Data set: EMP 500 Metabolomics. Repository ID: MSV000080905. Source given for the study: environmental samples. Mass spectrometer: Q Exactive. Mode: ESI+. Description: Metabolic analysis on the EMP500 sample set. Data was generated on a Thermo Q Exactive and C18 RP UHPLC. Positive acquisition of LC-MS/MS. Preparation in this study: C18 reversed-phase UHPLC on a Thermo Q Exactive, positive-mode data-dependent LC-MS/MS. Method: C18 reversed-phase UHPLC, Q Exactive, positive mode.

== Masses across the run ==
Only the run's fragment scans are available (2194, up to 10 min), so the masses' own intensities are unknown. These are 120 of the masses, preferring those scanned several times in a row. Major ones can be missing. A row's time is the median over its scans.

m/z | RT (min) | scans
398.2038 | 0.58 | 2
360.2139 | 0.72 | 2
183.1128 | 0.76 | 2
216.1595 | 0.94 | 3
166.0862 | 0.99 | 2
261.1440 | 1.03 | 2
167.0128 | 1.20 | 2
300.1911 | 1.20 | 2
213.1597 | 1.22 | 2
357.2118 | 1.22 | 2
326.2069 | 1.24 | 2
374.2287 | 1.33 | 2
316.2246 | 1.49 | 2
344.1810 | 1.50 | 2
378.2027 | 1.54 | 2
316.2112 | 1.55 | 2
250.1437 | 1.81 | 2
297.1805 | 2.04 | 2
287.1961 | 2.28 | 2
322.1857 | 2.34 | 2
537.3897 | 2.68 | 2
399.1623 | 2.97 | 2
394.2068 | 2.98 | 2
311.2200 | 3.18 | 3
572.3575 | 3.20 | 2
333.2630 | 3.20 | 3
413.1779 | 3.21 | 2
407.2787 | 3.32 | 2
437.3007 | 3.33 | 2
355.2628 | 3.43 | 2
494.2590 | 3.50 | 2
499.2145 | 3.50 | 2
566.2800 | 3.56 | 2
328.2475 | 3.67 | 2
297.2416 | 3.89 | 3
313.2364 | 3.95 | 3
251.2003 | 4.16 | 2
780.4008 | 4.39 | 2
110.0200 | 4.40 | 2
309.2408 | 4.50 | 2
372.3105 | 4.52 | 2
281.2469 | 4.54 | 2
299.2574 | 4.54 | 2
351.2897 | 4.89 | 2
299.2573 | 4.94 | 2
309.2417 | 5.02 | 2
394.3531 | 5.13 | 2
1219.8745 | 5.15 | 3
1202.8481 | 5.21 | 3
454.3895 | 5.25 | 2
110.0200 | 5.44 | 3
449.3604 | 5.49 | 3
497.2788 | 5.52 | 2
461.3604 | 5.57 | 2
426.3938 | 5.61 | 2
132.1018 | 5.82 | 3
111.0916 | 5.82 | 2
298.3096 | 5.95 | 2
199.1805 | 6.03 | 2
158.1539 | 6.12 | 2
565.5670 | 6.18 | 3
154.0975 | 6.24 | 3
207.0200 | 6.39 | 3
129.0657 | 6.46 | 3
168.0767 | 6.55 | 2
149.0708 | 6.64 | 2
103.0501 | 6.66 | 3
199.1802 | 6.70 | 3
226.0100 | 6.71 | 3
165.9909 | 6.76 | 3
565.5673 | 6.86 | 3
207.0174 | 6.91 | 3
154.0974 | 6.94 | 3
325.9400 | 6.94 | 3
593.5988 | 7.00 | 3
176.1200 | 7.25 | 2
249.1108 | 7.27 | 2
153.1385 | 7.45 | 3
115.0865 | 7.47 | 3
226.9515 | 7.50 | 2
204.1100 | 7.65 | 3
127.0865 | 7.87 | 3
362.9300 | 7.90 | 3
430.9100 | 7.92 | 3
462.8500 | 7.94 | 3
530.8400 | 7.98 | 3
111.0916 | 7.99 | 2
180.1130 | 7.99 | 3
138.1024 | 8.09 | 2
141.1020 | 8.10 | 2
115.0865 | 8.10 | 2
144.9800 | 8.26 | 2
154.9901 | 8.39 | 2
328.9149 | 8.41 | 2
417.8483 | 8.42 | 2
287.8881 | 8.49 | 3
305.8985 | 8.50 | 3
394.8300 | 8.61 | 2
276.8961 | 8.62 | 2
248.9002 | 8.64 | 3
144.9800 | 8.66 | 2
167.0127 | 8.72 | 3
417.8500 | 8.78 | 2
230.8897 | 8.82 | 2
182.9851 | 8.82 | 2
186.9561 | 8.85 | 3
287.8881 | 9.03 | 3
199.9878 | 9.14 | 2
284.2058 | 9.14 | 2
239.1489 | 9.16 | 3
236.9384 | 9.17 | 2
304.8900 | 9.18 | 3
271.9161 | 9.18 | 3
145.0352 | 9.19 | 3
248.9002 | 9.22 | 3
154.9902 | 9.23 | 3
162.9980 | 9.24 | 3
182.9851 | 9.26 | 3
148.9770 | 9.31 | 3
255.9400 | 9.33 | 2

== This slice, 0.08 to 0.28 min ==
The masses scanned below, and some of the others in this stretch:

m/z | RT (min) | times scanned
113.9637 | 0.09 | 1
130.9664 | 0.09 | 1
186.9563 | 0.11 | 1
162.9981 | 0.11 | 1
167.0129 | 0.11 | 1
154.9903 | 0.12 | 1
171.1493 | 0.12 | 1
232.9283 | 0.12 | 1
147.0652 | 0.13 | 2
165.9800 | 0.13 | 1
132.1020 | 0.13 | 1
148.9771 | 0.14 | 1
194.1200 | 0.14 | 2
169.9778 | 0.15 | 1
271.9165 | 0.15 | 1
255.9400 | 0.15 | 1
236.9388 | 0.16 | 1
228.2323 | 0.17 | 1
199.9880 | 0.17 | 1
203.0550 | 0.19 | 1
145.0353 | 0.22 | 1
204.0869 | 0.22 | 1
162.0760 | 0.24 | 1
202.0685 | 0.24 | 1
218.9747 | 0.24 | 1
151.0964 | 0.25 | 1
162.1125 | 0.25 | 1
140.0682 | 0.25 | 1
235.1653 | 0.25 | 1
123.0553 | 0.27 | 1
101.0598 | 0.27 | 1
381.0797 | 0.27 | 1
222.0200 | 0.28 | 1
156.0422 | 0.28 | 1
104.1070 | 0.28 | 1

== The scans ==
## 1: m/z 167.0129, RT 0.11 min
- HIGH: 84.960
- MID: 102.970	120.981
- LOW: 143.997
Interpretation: Reads as inorganic or metal-containing ion.

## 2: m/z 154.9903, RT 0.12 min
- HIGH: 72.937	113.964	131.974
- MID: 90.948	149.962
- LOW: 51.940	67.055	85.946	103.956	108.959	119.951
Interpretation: Reads as inorganic or metal-containing ion.

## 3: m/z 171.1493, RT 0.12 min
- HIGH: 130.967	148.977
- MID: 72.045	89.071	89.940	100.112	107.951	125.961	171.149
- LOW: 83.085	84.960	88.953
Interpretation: Best ion formula, uncertain: C9H19N2O+. Much of the strong signal is not assigned to this ion.

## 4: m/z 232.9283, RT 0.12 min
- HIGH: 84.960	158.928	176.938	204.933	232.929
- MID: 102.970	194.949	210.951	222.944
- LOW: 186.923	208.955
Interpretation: Reads as inorganic or metal-containing ion.

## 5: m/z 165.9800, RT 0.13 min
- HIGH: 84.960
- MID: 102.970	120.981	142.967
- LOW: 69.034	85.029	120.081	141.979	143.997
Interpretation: Reads as inorganic or metal-containing ion.

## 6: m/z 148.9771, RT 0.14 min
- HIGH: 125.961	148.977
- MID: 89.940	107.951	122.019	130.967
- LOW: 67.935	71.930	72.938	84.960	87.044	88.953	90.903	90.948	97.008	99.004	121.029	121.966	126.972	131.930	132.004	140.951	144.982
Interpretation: Reads as inorganic or metal-containing ion.

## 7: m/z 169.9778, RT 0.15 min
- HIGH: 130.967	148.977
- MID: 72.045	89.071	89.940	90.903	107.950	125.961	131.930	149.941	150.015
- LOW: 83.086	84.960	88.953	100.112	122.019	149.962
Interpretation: Reads as inorganic or metal-containing ion.

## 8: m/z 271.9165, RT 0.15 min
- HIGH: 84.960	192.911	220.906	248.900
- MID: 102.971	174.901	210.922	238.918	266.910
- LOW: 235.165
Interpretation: Reads as inorganic or metal-containing ion.

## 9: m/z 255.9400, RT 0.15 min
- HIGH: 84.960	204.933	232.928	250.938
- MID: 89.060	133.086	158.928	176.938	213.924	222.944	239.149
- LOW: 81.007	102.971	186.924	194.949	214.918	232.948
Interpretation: Reads as inorganic or metal-containing ion.

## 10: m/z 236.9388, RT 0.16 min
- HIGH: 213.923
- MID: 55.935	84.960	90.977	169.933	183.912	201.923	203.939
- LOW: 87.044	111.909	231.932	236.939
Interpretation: Reads as inorganic or metal-containing ion.

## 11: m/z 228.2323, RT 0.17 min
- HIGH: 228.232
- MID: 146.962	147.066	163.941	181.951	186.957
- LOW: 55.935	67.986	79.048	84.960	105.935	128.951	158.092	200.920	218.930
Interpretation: Reads as inorganic or metal-containing ion.

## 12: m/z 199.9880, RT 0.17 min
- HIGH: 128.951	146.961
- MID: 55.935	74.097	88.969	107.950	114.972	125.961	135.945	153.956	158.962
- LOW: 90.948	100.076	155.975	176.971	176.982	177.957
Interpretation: Reads as inorganic or metal-containing ion.

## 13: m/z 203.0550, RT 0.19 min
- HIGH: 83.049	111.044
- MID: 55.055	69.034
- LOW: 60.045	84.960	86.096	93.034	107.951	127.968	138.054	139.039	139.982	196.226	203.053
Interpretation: C8H11O6+; most likely C8H10O6 as [M+H]+. No structure assigned.
Peaks: 55.055 = C4H7+; 69.034 = C4H5O+; 83.049 = C5H7O+; 93.034 = C6H5O+; 111.044 = C6H7O2+ loss of C2H4O4; 139.039 = C7H7O3+ loss of CH2O2 + H2O

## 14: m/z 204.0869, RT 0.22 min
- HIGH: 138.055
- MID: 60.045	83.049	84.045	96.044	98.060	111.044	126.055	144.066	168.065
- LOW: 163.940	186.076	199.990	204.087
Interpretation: [M+H-H2O]+, C8H15NO6, CC(O)=NC1C(O)OC(CO)C(O)C1O, N-acetylglucosamine [level 2] Ambiguous: N-Acetyl-D-Mannosamine (CC(=O)NC(C=O)C(O)C(O)C(O)CO) fits too. (Organooxygen compounds).
Peaks: 60.045 = C2H6NO+; 84.045 = C4H6NO+; 96.044 = C5H6NO+; 98.060 = C5H8NO+; 126.055 = C6H8NO2+ loss of C2H6O3; 138.055 = C7H8NO2+; 144.066 = C6H10NO3+ loss of C2H4O2; 168.065 = C8H10NO3+ loss of 2 H2O; 186.076 = C8H12NO4+ loss of H2O; 204.087 = C8H14NO5+ precursor

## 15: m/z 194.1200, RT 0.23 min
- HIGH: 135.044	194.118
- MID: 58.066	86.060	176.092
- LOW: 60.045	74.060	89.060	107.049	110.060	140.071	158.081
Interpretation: C11H16NO2+; most likely C11H15NO2 as [M+H]+. No structure assigned.
Peaks: 58.066 = C3H8N+; 60.045 = C2H6NO+; 74.060 = C3H8NO+; 86.060 = C4H8NO+; 107.049 = C7H7O+ loss of C4H9NO; 110.060 = C6H8NO+ loss of C5H8O; 135.044 = C8H7O2+ loss of C3H9N; 140.071 = C7H10NO2+ loss of C4H6; 194.118 = C11H16NO2+ precursor

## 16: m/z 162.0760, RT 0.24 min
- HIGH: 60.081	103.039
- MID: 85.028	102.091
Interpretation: Ion formula C6H12NO4+; adduct and structure open.
Peaks: 60.081 = C3H10N+; 85.028 = C4H5O2+ loss of C2H7NO2; 103.039 = C4H7O3+ loss of C2H5NO

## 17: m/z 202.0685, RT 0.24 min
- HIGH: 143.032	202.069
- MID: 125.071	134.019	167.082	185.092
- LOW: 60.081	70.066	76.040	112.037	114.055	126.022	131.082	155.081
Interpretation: C6H13NNaO5+; most likely C6H13NO5 as [M+Na]+. No structure assigned. Likely class: Organooxygen compounds.
Ranked candidates for C6H13NO5 [M+Na]+: Glucosamine, NC1C(O)OC(CO)C(O)C1O (0.43); 2-amino-3,4,5,6-tetrahydroxyhexanal, NC(C=O)C(O)C(O)C(O)CO (0.12); 6-iminohexane-1,2,3,4,5-pentol, N=CC(O)C(O)C(O)C(O)CO (0.05); not listed (0.40)
Peaks: 60.081 = C3H10N+; 70.066 = C4H8N+; 76.040 = C2H6NO2+; 112.037 = C3H7NNaO2+ loss of C3H6O3; 114.055 = C5H8NO2+; 143.032 = C4H8NaO4+ loss of C2H5NO; 202.069 = C6H13NNaO5+ precursor

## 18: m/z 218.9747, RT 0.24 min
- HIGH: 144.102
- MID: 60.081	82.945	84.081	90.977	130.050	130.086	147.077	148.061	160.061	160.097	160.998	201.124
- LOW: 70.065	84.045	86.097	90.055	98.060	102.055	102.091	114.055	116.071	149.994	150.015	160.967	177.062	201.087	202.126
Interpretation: Reads as inorganic or metal-containing ion. This scan alone may not settle the call.

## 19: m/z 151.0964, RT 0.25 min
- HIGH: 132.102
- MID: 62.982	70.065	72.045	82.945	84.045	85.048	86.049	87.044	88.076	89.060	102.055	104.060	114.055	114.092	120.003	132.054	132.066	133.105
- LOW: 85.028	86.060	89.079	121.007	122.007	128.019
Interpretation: Low-mass fragments fit 114.092 C6H12NO+, 89.060 C4H9O2+, 88.076 C4H10NO+, 72.045 C3H6NO+, 70.065 C4H8N+. Formula: undetermined. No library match.

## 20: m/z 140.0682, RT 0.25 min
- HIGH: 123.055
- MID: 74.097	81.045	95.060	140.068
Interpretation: Best ion formula, uncertain: C5H11NNaO2+. Possibly formed in the source. Much of the strong signal is not assigned to this ion.

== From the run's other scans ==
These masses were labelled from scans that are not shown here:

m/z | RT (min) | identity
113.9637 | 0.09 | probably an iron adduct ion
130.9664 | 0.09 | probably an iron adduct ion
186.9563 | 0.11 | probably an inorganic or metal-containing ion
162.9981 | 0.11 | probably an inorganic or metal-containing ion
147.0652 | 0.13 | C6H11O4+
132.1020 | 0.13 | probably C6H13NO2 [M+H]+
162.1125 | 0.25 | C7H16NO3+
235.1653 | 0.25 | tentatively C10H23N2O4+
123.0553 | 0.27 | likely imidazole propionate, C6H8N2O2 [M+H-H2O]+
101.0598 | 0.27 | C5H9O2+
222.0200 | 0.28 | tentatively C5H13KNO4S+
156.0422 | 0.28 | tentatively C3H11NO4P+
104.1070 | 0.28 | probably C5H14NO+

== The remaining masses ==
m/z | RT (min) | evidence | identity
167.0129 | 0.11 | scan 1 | probably an inorganic or metal-containing ion
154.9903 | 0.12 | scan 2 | probably an inorganic or metal-containing ion
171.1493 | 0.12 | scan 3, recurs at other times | tentatively C9H19N2O+ (the spectrum may be mixed) (perhaps background, or a peak's tail)
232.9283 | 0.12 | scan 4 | probably an inorganic or metal-containing ion
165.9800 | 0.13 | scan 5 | probably an inorganic or metal-containing ion
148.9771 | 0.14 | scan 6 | probably an inorganic or metal-containing ion
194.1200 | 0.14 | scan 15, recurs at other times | probably C11H15NO2 [M+H]+ (perhaps background, or a peak's tail)
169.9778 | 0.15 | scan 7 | probably an inorganic or metal-containing ion
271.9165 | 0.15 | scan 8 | probably an inorganic or metal-containing ion
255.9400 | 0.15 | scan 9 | probably an inorganic or metal-containing ion
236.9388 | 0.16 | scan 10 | probably an inorganic or metal-containing ion
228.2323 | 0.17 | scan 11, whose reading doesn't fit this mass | not assigned
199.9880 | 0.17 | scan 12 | probably an inorganic or metal-containing ion
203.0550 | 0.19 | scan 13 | probably C8H10O6 [M+H]+
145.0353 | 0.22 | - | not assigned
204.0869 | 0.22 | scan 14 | putatively N-acetylglucosamine or an isomer, C8H15NO6 [M+H-H2O]+
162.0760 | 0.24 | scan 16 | C6H12NO4+
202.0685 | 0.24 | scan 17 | probably C6H13NO5 [M+Na]+
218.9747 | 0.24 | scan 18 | probably an inorganic or metal-containing ion
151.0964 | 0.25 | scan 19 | not assigned
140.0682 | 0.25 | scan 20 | tentatively C5H11NNaO2+ (the spectrum may be mixed)
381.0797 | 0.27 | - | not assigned